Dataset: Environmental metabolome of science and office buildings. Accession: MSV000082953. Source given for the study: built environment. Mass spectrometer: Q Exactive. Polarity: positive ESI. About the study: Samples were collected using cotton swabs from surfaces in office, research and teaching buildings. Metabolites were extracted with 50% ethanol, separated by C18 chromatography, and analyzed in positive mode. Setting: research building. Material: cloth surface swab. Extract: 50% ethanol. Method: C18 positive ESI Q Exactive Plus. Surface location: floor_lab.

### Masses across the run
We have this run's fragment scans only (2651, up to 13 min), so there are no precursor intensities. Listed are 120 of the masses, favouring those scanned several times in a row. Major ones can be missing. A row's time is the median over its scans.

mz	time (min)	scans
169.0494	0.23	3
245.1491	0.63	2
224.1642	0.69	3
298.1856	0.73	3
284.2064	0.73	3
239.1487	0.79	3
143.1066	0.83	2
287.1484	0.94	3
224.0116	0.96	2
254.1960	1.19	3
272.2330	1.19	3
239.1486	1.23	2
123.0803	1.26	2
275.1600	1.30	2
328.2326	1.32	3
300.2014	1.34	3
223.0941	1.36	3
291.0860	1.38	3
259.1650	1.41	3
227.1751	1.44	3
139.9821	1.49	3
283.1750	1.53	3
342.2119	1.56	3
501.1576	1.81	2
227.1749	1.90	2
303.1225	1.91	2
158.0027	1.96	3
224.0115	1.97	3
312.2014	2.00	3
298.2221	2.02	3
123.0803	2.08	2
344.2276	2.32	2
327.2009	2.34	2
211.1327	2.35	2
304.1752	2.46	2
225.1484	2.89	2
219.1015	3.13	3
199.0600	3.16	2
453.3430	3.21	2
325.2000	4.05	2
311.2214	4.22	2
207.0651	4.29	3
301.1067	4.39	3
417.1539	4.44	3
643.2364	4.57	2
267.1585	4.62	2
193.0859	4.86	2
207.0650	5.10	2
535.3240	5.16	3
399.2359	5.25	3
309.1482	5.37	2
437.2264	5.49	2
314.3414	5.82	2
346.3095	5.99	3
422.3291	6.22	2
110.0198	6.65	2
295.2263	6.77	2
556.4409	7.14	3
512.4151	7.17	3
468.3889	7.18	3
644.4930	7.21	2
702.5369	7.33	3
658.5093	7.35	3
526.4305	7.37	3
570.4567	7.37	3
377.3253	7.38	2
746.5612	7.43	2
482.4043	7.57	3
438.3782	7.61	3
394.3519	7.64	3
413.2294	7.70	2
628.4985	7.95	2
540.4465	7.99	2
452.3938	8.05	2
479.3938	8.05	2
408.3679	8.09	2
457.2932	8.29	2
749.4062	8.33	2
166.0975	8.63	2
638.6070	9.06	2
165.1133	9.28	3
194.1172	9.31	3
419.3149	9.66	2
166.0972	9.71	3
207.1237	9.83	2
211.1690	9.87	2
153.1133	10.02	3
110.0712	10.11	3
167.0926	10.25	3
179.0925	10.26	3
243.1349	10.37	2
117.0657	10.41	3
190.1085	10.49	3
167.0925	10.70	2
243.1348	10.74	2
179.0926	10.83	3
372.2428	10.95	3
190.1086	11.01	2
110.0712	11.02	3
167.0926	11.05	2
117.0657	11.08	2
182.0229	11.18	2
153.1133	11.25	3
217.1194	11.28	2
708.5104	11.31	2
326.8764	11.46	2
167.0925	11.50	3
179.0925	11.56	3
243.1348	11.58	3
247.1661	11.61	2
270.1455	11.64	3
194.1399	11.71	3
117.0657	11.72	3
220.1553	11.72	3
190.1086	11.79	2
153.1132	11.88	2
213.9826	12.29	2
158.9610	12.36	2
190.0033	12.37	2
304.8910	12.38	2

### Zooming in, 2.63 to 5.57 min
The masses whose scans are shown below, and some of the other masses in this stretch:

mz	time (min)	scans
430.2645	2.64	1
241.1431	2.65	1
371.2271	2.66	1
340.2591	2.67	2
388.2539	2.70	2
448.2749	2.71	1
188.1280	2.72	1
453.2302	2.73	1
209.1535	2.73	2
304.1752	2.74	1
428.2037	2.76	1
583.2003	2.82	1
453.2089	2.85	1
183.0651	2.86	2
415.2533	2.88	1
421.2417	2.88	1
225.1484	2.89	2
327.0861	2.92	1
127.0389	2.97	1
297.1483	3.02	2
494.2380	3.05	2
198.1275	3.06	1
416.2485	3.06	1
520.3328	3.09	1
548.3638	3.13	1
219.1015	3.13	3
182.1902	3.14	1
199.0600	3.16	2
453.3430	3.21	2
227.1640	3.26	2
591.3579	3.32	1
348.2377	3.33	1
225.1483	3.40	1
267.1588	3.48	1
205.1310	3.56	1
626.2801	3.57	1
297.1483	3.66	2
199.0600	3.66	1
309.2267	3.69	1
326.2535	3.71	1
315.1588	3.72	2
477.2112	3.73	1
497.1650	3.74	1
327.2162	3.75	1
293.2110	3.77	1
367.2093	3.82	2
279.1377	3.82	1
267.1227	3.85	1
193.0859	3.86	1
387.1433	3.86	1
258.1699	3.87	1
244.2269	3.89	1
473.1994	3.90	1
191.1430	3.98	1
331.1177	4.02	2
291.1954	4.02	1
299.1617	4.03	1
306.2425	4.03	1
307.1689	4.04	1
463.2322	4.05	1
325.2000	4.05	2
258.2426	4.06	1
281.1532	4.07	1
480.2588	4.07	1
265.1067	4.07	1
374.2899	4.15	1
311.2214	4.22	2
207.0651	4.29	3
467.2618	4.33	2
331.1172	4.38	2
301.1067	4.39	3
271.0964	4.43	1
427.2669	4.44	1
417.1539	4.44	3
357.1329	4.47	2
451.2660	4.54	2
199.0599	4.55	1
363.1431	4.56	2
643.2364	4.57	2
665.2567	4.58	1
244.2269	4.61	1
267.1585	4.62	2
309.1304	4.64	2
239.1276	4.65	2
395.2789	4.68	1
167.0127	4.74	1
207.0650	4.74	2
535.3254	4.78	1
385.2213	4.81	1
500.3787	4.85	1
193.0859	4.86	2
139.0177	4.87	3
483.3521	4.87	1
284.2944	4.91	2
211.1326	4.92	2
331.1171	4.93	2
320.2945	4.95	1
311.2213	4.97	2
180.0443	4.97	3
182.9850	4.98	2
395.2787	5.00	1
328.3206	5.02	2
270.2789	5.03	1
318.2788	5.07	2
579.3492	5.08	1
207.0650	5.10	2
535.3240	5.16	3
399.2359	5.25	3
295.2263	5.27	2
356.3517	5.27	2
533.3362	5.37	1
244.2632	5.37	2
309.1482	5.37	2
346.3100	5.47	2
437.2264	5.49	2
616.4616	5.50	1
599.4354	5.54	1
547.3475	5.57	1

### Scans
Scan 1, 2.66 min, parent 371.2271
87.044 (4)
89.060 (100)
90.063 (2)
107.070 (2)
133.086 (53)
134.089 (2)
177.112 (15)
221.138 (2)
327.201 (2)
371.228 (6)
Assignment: [M+H]+ of C16H34O9: Octaethylene glycol, OCCOCCOCCOCCOCCOCCOCCOCCO.
Chance of each structure for C16H34O9 [M+H]+:
Octaethylene glycol, OCCOCCOCCOCCOCCOCCOCCOCCO (0.92)
other (0.08)
Assigned peaks:
87.044 C4H7O2+
89.060 C4H9O2+ (*CCOCCO)
133.086 C6H13O3+ (*CCOCCOCCO)
177.112 C8H17O4+ (*CCOCCOCCOCCO)
371.228 C16H35O9+ precursor

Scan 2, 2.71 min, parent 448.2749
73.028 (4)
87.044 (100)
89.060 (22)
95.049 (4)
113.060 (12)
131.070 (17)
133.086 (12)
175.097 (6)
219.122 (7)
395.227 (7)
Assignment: Ion formula probably C18H42NO11+.
Assigned peaks:
73.028 C3H5O2+
87.044 C4H7O2+
89.060 C4H9O2+
113.060 C6H9O2+
131.070 C6H11O3+
133.086 C6H13O3+
175.097 C8H15O4+
219.122 C10H19O5+
395.227 C18H35O9+

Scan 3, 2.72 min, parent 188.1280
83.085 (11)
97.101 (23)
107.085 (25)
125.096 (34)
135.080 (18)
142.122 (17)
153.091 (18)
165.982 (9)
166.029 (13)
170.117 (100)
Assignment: Tentatively 9-amino-9-oxononanoic acid, NC(=O)CCCCCCCC(=O)O (C9H17NO3, [M+H]+).
Chance of each structure for C9H17NO3 [M+H]+:
9-amino-9-oxononanoic acid, NC(=O)CCCCCCCC(=O)O (0.51)
8-amino-7-oxononanoic acid, CC(N)C(=O)CCCCCC(=O)O (0.07)
8-amino-2-methyl-8-oxooctanoic acid, CC(CCCCCC(N)=O)C(=O)O (0.05)
other (0.37)
Assigned peaks:
83.085 C6H11+
97.101 C7H13+
107.085 C8H11+
125.096 C8H13O+
135.080 C9H11O+
142.122 C8H16NO+
153.091 C9H13O2+
170.117 C9H16NO2+

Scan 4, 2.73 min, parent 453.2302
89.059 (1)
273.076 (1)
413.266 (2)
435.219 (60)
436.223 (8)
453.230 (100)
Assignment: Ion formula probably C18H38NaO11+. This ion alone may not settle the call.
Assigned peaks:
435.219 C18H36NaO10+
453.230 C18H38NaO11+ precursor

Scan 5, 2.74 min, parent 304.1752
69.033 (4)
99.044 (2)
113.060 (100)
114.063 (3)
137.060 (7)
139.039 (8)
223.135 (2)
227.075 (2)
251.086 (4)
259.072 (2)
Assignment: Tentatively C=C(C)C(=O)OCCOCCOCCOC(=O)C(=C)C (C14H22O6, [M+NH4]+).
Chance of each structure for C14H22O6 [M+NH4]+:
C=C(C)C(=O)OCCOCCOCCOC(=O)C(=C)C (0.66)
9,10-dihydro-(6R,11R,12R,14R)-colletodiol, CC1CC(O)C(O)CCC(=O)OC(C)CC=CC(=O)O1 (0.03)
8-[2-(2-methylprop-2-enoyloxy)ethoxy]-8-oxooctanoic acid, C=C(C)C(=O)OCCOC(=O)CCCCCCC(=O)O (0.03)
other (0.28)
Assigned peaks:
113.060 C6H9O2+
137.060 C8H9O2+
139.039 C7H7O3+

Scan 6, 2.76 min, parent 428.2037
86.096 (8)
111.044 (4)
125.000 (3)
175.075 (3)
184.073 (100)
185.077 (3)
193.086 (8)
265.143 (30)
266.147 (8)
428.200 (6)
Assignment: A weak lead: LPC 9:1;O2, C17H34NO9P, [M+H]+.
Assigned peaks:
86.096 C5H12N+
111.044 C6H7O2+
184.073 C5H15NO4P+
193.086 C11H13O3+
265.143 C15H21O4+
428.200 C17H35NO9P+ precursor

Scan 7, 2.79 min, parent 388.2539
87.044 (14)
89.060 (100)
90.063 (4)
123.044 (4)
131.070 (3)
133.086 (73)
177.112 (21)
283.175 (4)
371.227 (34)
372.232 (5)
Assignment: Comes out with scan 1, and together they fit one molecule, C16H34O9, as [M+H]+ there and [M+NH4]+ here. Likely Octaethylene glycol, OCCOCCOCCOCCOCCOCCOCCOCCO (C16H34O9, [M+NH4]+). Likely class: Organooxygen compounds.
Chance of each structure for C16H34O9 [M+NH4]+:
Octaethylene glycol, OCCOCCOCCOCCOCCOCCOCCOCCO (0.89)
other (0.11)
Assigned peaks:
87.044 C4H7O2+
89.060 C4H9O2+ (*CCOCCO)
123.044 C7H7O2+
133.086 C6H13O3+ (*CCOCCOCCO)
177.112 C8H17O4+ (*CCOCCOCCOCCO)
371.227 C16H35O9+

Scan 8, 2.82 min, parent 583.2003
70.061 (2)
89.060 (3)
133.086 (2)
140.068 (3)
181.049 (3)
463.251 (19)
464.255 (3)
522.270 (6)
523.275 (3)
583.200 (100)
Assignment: Fragments with one fitting formula: 133.086 C6H13O3+, 89.060 C4H9O2+. Possible markers: 89.060 (polyethylene glycol unit).

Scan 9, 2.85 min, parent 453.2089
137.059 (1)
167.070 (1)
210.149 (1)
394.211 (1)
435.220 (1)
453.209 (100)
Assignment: Ion formula C18H38KO10+; adduct and structure open. This ion alone may not settle the call.

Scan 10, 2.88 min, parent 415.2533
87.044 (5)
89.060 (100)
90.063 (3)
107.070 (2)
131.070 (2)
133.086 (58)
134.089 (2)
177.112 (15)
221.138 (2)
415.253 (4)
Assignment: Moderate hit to Nonaethylene glycol, OCCOCCOCCOCCOCCOCCOCCOCCOCCO; C18H38O10 as [M+H]+. The formula is firmer than the structure.
Assigned peaks:
87.044 C4H7O2+
89.060 C4H9O2+
107.070 C4H11O3+
131.070 C6H11O3+
133.086 C6H13O3+
177.112 C8H17O4+
221.138 C10H21O5+
415.253 C18H39O10+ precursor

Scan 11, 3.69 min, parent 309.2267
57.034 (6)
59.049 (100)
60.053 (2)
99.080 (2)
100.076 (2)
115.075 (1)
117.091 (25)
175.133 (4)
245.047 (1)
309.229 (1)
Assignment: Ion formula C15H33O6+; adduct and structure open. Likely class: Organooxygen compounds.
Assigned peaks:
57.034 C3H5O+
59.049 C3H7O+
117.091 C6H13O2+
175.133 C9H19O3+
309.229 C15H33O6+ precursor

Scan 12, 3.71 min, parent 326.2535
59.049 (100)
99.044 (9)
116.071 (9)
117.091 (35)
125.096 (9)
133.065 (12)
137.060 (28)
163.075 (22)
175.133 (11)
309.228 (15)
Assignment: Likely PPG (5), CC(O)COC(C)COC(C)COC(C)COC(C)CO or a close isomer (C15H32O6, [M+NH4]+). Likely class: Organooxygen compounds.
Chance of each structure for C15H32O6 [M+NH4]+:
PPG (5), CC(O)COC(C)COC(C)COC(C)COC(C)CO (0.27)
OCCCOCCCOCCCOCCCOCCCO (0.15)
other (0.58)
Assigned peaks:
59.049 C3H7O+
99.044 C5H7O2+
117.091 C6H13O2+
125.096 C8H13O+
133.065 C9H9O+
137.060 C8H9O2+
175.133 C9H19O3+

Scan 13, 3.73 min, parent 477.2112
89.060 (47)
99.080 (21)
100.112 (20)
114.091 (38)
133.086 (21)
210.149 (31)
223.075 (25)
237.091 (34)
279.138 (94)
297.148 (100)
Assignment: Likely formula C25H32O9 ([M+H]+, ion C25H33O9+).
Assigned peaks:
89.060 C4H9O2+
99.080 C6H11O+
133.086 C6H13O3+
223.075 C15H11O2+
237.091 C16H13O2+
279.138 C19H19O2+
297.148 C19H21O3+

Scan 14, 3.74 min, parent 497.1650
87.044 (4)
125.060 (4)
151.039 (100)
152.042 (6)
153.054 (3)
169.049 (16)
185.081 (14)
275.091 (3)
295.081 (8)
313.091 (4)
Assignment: Ion formula C23H29O12+; adduct and structure open. Likely class: Tannins.
Assigned peaks:
125.060 C7H9O2+
151.039 C8H7O3+
169.049 C8H9O4+
185.081 C9H13O4+
295.081 C14H15O7+
313.091 C14H17O8+

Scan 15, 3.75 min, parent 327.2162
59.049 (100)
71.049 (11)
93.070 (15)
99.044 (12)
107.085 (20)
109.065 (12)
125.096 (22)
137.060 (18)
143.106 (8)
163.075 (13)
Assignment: Likely formula C18H30O5 ([M+H]+, ion C18H31O5+).
Assigned peaks:
59.049 C3H7O+
71.049 C4H7O+
93.070 C7H9+
99.044 C5H7O2+
107.085 C8H11+
109.065 C7H9O+
125.096 C8H13O+
137.060 C8H9O2+
143.106 C8H15O2+
163.075 C10H11O2+

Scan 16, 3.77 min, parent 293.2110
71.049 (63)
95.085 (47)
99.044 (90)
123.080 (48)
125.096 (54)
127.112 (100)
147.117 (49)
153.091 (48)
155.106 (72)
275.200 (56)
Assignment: Ion formula C18H29O3+; adduct and structure open.
Assigned peaks:
71.049 C4H7O+
95.085 C7H11+
99.044 C5H7O2+
123.080 C8H11O+
125.096 C8H13O+
127.112 C8H15O+
147.117 C11H15+
153.091 C9H13O2+
155.106 C9H15O2+
275.200 C18H27O2+

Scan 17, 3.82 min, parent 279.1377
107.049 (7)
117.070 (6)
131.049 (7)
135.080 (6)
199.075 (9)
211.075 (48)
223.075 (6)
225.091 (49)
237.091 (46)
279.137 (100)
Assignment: Ion formula C19H19O2+; adduct and structure open.
Assigned peaks:
107.049 C7H7O+
117.070 C9H9+
131.049 C9H7O+
135.080 C9H11O+
199.075 C13H11O2+
211.075 C14H11O2+
223.075 C15H11O2+
225.091 C15H13O2+
237.091 C16H13O2+
279.137 C19H19O2+ precursor

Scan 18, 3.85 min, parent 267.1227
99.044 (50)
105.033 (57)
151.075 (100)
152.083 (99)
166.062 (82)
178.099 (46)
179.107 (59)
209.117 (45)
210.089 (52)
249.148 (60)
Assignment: Ion formula C14H19O5+; adduct and structure open.
Assigned peaks:
99.044 C5H7O2+
105.033 C7H5O+
151.075 C9H11O2+
152.083 C9H12O2+•
166.062 C9H10O3+•
178.099 C11H14O2+•
179.107 C11H15O2+
209.117 C12H17O3+
210.089 C11H14O4+•

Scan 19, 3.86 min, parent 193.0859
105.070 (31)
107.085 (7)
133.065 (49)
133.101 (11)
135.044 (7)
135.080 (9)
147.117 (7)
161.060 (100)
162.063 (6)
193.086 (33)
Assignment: Ion formula C11H13O3+; adduct and structure open.
Assigned peaks:
105.070 C8H9+
107.085 C8H11+
133.065 C9H9O+
135.044 C8H7O2+
135.080 C9H11O+
161.060 C10H9O2+
193.086 C11H13O3+ precursor

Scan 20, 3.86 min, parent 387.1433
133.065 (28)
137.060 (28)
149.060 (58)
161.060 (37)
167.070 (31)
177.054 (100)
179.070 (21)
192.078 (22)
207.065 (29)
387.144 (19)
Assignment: Ion formula C21H23O7+; adduct and structure open.
Assigned peaks:
133.065 C9H9O+
137.060 C8H9O2+
149.060 C9H9O2+
161.060 C10H9O2+
167.070 C9H11O3+
177.054 C10H9O3+
179.070 C10H11O3+
192.078 C11H12O3+•
207.065 C11H11O4+
387.144 C21H23O7+ precursor

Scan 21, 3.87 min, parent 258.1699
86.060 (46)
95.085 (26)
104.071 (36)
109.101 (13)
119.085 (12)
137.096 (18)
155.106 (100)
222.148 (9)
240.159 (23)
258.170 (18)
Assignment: Likely formula C13H23NO4 ([M+H]+, ion C13H24NO4+).
Assigned peaks:
86.060 C4H8NO+
95.085 C7H11+
104.071 C4H10NO2+
109.101 C8H13+
119.085 C9H11+
137.096 C9H13O+
155.106 C9H15O2+
222.148 C13H20NO2+
240.159 C13H22NO3+
258.170 C13H24NO4+ precursor

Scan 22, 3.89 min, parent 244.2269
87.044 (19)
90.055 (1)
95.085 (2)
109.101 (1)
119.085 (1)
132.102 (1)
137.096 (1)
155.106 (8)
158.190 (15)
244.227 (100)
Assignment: Ion formula C14H30NO2+; adduct and structure open.
Assigned peaks:
87.044 C4H7O2+
90.055 C3H8NO2+
95.085 C7H11+
109.101 C8H13+
119.085 C9H11+
132.102 C6H14NO2+
158.190 C10H24N+
244.227 C14H30NO2+ precursor

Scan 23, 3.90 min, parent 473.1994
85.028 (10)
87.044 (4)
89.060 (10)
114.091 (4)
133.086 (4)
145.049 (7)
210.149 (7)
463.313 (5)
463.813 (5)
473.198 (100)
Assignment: Likely formula C20H34O11 ([M+Na]+, ion C20H34NaO11+). This ion alone may not settle the call.
Assigned peaks:
85.028 C4H5O2+
87.044 C4H7O2+
89.060 C4H9O2+
133.086 C6H13O3+
145.049 C6H9O4+
473.198 C20H34NaO11+ precursor

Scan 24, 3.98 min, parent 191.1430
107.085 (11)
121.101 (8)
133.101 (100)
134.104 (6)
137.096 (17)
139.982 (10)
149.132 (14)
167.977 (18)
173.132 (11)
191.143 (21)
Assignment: Ion formula C13H19O+; adduct and structure open.
Chance of each structure:
CC1=CC(=O)CC(C)(C)C1C=CC(C)O as [M+H-H2O]+ (0.04)
4-(2,6,6-Trimethylcyclohexa-1,3-dienyl)but-3-en-2-one, CC(=O)C=CC1=C(C)C=CCC1(C)C as [M+H]+ (0.04)
CC(=O)C=CC1C(C)=CCC(O)C1(C)C as [M+H-H2O]+ (0.04)
Megastigmatrienone, C=CC=CC1C(C)=CC(=O)CC1(C)C as [M+H]+ (0.03)
other (0.85)
Assigned peaks:
107.085 C8H11+
121.101 C9H13+
133.101 C10H13+
137.096 C9H13O+
149.132 C11H17+
173.132 C13H17+
191.143 C13H19O+ precursor

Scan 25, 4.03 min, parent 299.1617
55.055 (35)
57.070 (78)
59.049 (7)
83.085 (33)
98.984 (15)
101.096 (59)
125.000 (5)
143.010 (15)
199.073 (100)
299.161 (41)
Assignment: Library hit: Bis(2-butoxyethyl) hydrogen phosphate; C12H27O6P; [M+H]+; CCCCOCCOP(=O)(O)OCCOCCCC.
Assigned peaks:
55.055 C4H7+
57.070 C4H9+ (*CCCC)
59.049 C3H7O+
83.085 C6H11+
98.984 H4O4P+
101.096 C6H13O+ (*CCOCCCC)
143.010 C2H8O5P+
199.073 C6H16O5P+ (*OP(=O)(O)OCCOCCCC)
299.161 C12H28O6P+ precursor

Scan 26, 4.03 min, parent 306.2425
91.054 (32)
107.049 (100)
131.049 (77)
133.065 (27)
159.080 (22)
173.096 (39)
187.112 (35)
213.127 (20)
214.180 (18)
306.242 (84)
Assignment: Likely formula C19H32NO2 ([M]+, ion C19H32NO2+).
Chance of each structure for C19H32NO2 [M]+:
C[N+](C)(CCCCCCCCCC(=O)O)Cc1ccccc1 (in silico) (0.14)
other (0.86)
Assigned peaks:
91.054 C7H7+
107.049 C7H7O+
131.049 C9H7O+
133.065 C9H9O+
159.080 C11H11O+
214.180 C12H24NO2+
306.242 C19H32NO2+ precursor

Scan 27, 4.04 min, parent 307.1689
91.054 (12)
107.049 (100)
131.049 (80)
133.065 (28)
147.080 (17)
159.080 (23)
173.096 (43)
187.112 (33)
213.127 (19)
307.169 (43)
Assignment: Ion formula C21H23O2+; adduct and structure open.
Assigned peaks:
91.054 C7H7+
107.049 C7H7O+
131.049 C9H7O+
133.065 C9H9O+
147.080 C10H11O+
159.080 C11H11O+
173.096 C12H13O+
187.112 C13H15O+
213.127 C15H17O+
307.169 C21H23O2+ precursor

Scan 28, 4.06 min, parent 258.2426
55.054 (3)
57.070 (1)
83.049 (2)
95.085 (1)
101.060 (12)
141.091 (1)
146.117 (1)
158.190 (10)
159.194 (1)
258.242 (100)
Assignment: Likely formula C15H32NO2 ([M]+, ion C15H32NO2+).
Chance of each structure for C15H32NO2 [M]+:
CCCCCCCC[N+](C)(C)CCCCC(=O)O (in silico) (0.20)
other (0.80)
Assigned peaks:
55.054 C4H7+
57.070 C4H9+
83.049 C5H7O+
95.085 C7H11+
101.060 C5H9O2+
141.091 C8H13O2+
146.117 C7H16NO2+
158.190 C10H24N+
258.242 C15H32NO2+ precursor

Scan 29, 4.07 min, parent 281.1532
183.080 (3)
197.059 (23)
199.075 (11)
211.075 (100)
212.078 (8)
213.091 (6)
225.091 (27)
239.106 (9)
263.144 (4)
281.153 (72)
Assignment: Ion formula C19H21O2+; adduct and structure open.
Assigned peaks:
197.059 C13H9O2+
199.075 C13H11O2+
211.075 C14H11O2+
213.091 C14H13O2+
225.091 C15H13O2+
239.106 C16H15O2+
281.153 C19H21O2+ precursor

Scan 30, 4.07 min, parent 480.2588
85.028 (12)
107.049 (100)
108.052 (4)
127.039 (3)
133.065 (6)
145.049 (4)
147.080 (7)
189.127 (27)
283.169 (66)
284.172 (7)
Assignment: Neutral formula C25H34O8 ([M+NH4]+); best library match 2-[1,7-bis(4-hydroxyphenyl)heptan-3-yloxy]-6-(hydroxymethyl)oxane-3,4,5-triol, SMILES OCC1OC(OC(CCCCc2ccc(O)cc2)CCc2ccc(O)cc2)C(O)C(O)C1O. No standard was run, so an isomer is possible.
Assigned peaks:
85.028 C4H5O2+
107.049 C7H7O+
127.039 C6H7O3+
133.065 C9H9O+
145.049 C6H9O4+
147.080 C10H11O+
189.127 C13H17O+
283.169 C19H23O2+

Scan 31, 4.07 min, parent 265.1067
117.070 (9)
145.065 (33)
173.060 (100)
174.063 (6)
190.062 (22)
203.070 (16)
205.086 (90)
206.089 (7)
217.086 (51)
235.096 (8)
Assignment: Ion formula C14H17O5+; adduct and structure open.
Assigned peaks:
117.070 C9H9+
145.065 C10H9O+
173.060 C11H9O2+
190.062 C11H10O3+•
203.070 C12H11O3+
205.086 C12H13O3+
217.086 C13H13O3+
235.096 C13H15O4+

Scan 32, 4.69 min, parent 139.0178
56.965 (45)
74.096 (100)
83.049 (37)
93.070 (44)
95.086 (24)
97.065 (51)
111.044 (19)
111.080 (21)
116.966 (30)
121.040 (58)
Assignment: Unknown.

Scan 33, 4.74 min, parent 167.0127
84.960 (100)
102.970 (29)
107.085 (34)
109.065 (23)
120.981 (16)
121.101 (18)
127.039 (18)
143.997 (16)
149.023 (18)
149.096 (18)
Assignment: Reads as inorganic or metal-containing ion. A better scan would help confirm this.

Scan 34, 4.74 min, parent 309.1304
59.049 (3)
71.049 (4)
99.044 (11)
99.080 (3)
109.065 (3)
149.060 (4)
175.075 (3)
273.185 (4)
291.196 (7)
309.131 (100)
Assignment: Tentatively C=C(C)C(=O)OCCOCCOCCOC(=O)C(=C)C (C14H22O6, [M+Na]+). This ion alone may not settle the call.
Assigned peaks:
59.049 C3H7O+
71.049 C4H7O+
99.044 C5H7O2+
99.080 C6H11O+
109.065 C7H9O+
149.060 C9H9O2+
175.075 C11H11O2+
309.131 C14H22NaO6+ precursor

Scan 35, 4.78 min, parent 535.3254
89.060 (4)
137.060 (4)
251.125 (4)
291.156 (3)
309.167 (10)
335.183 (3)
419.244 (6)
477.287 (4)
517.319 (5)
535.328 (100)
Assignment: Fragments with one fitting formula: 137.060 C8H9O2+, 89.060 C4H9O2+. Possible markers: 89.060 (polyethylene glycol unit).

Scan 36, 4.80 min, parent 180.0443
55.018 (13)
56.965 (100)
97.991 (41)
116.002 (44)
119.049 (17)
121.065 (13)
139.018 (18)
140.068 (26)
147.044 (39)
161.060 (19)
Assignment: Fragments with one fitting formula: 55.018 C3H3O+.

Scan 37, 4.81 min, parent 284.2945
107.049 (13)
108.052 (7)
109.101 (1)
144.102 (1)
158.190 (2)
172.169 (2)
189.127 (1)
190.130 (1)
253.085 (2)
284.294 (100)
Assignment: Likely formula C18H38NO ([M]+, ion C18H38NO+).

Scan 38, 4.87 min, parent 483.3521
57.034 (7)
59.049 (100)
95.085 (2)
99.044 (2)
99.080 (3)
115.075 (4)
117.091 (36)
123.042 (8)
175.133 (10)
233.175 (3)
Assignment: PPG (8), C24H50O9, [M+H]+, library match (level 2). SMILES CC(O)COC(C)COC(C)COC(C)COC(C)COC(C)COC(C)COC(C)CO.
Assigned peaks:
57.034 C3H5O+
59.049 C3H7O+
99.080 C6H11O+
115.075 C6H11O2+
117.091 C6H13O2+
175.133 C9H19O3+
233.175 C12H25O4+

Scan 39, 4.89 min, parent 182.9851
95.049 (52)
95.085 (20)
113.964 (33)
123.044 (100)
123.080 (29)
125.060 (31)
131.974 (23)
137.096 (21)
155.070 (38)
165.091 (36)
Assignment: Probably not a sample metabolite as such: iron adduct ion, FeC5H7N2O2+. A better scan would help confirm this.

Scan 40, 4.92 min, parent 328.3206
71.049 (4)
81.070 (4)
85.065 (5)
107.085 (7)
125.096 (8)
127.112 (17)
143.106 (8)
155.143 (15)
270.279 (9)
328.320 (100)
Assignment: Ion formula probably C20H42NO2+.
Assigned peaks:
71.049 C4H7O+
81.070 C6H9+
85.065 C5H9O+
107.085 C8H11+
125.096 C8H13O+
127.112 C8H15O+
143.106 C8H15O2+
155.143 C10H19O+
270.279 C17H36NO+
328.320 C20H42NO2+ precursor

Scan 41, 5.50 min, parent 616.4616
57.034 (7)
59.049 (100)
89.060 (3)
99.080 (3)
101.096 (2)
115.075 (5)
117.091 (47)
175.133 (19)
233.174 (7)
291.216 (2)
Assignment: Likely PPG (10), CC(O)COC(C)COC(C)COC(C)COC(C)COC(C)COC(C)COC(C)COC(C)COC(C)CO (C30H62O11, [M+NH4]+). Likely class: Organooxygen compounds.
Chance of each structure for C30H62O11 [M+NH4]+:
PPG (10), CC(O)COC(C)COC(C)COC(C)COC(C)COC(C)COC(C)COC(C)COC(C)COC(C)CO (0.81)
CC(O)COC(C)COC(C)COC(C)COC(C)COCC(C)OCC(C)OCC(C)OCC(C)OCC(C)O (0.06)
other (0.13)
Assigned peaks:
57.034 C3H5O+
59.049 C3H7O+
115.075 C6H11O2+
117.091 C6H13O2+
175.133 C9H19O3+
233.174 C12H25O4+

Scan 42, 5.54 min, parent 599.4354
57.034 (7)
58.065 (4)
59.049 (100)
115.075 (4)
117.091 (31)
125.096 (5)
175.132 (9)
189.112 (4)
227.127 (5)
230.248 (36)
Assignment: Appears at about the same time as scan 41, and together they fit one molecule, C30H62O11, as [M+NH4]+ there and [M+H]+ here. Tentatively PPG (10), CC(O)COC(C)COC(C)COC(C)COC(C)COC(C)COC(C)COC(C)COC(C)COC(C)CO (C30H62O11, [M+H]+).
Chance of each structure for C30H62O11 [M+H]+:
PPG (10), CC(O)COC(C)COC(C)COC(C)COC(C)COC(C)COC(C)COC(C)COC(C)COC(C)CO (0.56)
other (0.44)
Assigned peaks:
57.034 C3H5O+
59.049 C3H7O+
115.075 C6H11O2+
117.091 C6H13O2+
125.096 C8H13O+
175.132 C9H19O3+
227.127 C12H19O4+

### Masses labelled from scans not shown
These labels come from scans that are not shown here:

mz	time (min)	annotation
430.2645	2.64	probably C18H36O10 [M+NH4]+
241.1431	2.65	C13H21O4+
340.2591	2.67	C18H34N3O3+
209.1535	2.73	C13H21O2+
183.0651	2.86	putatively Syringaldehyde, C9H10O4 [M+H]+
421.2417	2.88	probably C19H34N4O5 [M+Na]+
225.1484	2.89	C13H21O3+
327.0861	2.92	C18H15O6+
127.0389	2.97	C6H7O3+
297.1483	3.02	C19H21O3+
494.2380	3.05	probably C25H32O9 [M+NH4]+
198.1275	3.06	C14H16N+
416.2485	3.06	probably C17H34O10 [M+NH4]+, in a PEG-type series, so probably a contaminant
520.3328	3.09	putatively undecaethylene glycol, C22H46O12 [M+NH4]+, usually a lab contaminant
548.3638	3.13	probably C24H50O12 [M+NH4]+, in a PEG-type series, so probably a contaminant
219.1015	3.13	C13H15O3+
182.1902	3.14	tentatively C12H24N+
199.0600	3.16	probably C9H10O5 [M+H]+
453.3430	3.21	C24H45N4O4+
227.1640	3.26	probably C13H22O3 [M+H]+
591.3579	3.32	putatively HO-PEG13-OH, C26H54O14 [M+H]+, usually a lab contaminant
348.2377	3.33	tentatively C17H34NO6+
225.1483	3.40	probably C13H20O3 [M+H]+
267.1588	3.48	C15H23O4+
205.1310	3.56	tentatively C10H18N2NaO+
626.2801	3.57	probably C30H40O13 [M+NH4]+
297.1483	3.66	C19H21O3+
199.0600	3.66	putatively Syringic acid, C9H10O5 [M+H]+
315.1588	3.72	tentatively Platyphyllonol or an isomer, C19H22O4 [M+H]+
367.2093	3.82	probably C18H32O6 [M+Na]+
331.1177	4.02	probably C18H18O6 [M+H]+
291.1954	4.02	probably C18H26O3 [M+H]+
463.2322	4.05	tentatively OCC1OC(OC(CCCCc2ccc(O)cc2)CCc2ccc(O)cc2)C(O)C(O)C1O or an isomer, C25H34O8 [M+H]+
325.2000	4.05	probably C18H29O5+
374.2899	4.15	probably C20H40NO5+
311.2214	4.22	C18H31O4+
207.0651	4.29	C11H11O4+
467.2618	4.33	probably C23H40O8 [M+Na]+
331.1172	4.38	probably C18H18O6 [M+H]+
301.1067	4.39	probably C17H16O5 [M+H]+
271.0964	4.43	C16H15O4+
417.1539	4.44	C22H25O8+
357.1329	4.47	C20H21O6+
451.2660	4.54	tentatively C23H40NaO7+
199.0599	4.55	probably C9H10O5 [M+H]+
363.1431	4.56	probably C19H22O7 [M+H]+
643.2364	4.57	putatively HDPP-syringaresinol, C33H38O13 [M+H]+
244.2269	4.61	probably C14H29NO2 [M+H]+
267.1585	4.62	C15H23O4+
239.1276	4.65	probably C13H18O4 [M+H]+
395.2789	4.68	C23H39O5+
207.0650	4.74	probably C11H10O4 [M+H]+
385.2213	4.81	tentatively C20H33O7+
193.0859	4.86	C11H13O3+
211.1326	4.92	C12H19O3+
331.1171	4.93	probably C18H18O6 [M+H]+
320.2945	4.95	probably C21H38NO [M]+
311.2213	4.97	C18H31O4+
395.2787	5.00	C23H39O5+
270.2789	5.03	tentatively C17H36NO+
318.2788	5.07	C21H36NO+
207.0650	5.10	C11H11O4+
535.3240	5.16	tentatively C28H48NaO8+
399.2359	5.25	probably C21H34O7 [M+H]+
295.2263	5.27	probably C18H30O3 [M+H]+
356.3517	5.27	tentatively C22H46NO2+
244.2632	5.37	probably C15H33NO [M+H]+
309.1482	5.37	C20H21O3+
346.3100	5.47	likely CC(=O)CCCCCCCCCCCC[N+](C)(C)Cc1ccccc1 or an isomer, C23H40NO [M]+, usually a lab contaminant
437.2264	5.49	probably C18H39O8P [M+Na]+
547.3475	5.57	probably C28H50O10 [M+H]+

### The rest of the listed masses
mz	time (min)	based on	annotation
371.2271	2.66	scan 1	Octaethylene glycol, C16H34O9 [M+H]+, usually a lab contaminant
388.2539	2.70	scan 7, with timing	probably [M+NH4]+ of the molecule that gives 371.2271 (Octaethylene glycol), usually a lab contaminant
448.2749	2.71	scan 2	tentatively C18H42NO11+
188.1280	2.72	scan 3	tentatively 9-amino-9-oxononanoic acid, C9H17NO3 [M+H]+
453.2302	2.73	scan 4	tentatively C18H38NaO11+
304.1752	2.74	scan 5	tentatively C=C(C)C(=O)OCCOCCOCCOC(=O)C(=C)C, C14H22O6 [M+NH4]+, usually a lab contaminant
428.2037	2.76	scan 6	tentatively LPC 9:1;O2, C17H34NO9P [M+H]+
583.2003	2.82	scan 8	unassigned
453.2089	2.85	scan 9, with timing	probably [M+K]+ of the molecule that gives 415.2533 (tentatively Nonaethylene glycol or an isomer), usually a lab contaminant
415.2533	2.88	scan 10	tentatively Nonaethylene glycol or an isomer, C18H38O10 [M+H]+, usually a lab contaminant
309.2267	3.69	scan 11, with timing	probably [M+H]+ of the molecule that gives 326.2535 (likely PPG (5) or an isomer), usually a lab contaminant
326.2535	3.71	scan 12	likely PPG (5) or an isomer, C15H32O6 [M+NH4]+, usually a lab contaminant
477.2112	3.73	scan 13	probably C25H32O9 [M+H]+
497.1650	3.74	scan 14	C23H29O12+
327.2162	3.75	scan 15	probably C18H30O5 [M+H]+
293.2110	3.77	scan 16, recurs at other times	C18H29O3+ (perhaps background, or a peak's tail)
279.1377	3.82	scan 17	C19H19O2+
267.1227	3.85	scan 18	C14H19O5+
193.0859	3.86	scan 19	C11H13O3+
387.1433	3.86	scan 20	C21H23O7+
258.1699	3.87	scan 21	probably C13H23NO4 [M+H]+
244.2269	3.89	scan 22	C14H30NO2+
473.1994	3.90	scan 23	probably C20H34O11 [M+Na]+
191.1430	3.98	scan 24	C13H19O+
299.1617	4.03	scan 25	putatively Bis(2-butoxyethyl) hydrogen phosphate, C12H27O6P [M+H]+, usually a lab contaminant
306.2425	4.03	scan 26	probably C19H32NO2 [M]+
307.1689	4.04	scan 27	C21H23O2+
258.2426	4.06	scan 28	probably C15H32NO2 [M]+
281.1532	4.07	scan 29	C19H21O2+
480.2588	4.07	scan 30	putatively 2-[1,7-bis(4-hydroxyphenyl)heptan-3-yloxy]-6-(hydroxymethyl)oxane-3,4,5-triol or an isomer, C25H34O8 [M+NH4]+
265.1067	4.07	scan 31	C14H17O5+
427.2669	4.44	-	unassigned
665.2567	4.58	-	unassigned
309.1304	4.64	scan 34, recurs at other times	tentatively C=C(C)C(=O)OCCOCCOCCOC(=O)C(=C)C, C14H22O6 [M+Na]+, usually a lab contaminant (perhaps background, or a peak's tail)
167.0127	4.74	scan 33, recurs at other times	probably an inorganic or metal-containing ion (perhaps background, or a peak's tail)
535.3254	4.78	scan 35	unassigned
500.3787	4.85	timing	probably [M+NH4]+ of the molecule that gives 483.3521 (putatively PPG (8)), usually a lab contaminant
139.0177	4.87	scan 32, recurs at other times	unassigned (perhaps background, or a peak's tail)
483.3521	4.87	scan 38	putatively PPG (8), C24H50O9 [M+H]+, usually a lab contaminant
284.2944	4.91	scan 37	probably C18H38NO [M]+
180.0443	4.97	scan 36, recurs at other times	unassigned (perhaps background, or a peak's tail)
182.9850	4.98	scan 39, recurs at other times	probably an iron adduct ion (perhaps background, or a peak's tail)
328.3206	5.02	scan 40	tentatively C20H42NO2+
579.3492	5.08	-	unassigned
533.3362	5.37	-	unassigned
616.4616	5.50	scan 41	likely PPG (10), C30H62O11 [M+NH4]+, usually a lab contaminant
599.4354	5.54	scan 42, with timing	probably [M+H]+ of the molecule that gives 616.4616 (likely PPG (10)), usually a lab contaminant

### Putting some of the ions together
- At 2.66 min, 2 masses probably come from one molecule, Octaethylene glycol (C16H34O9), usually a lab contaminant: 371.2271 [M+H]+ and 388.2539 [M+NH4]+.
- At 2.88 min, 2 masses probably come from one molecule, tentatively Nonaethylene glycol or an isomer (C18H38O10), usually a lab contaminant: 415.2533 [M+H]+ and 453.2089 [M+K]+.
- At 3.71 min, 2 masses probably come from one molecule, likely PPG (5) or an isomer (C15H32O6), usually a lab contaminant: 326.2535 [M+NH4]+ and 309.2267 [M+H]+.
- At 4.87 min, 2 masses probably come from one molecule, putatively PPG (8) (C24H50O9), usually a lab contaminant: 483.3521 [M+H]+ and 500.3787 [M+NH4]+.
- At 5.50 min, 2 masses probably come from one molecule, likely PPG (10) (C30H62O11), usually a lab contaminant: 616.4616 [M+NH4]+ and 599.4354 [M+H]+.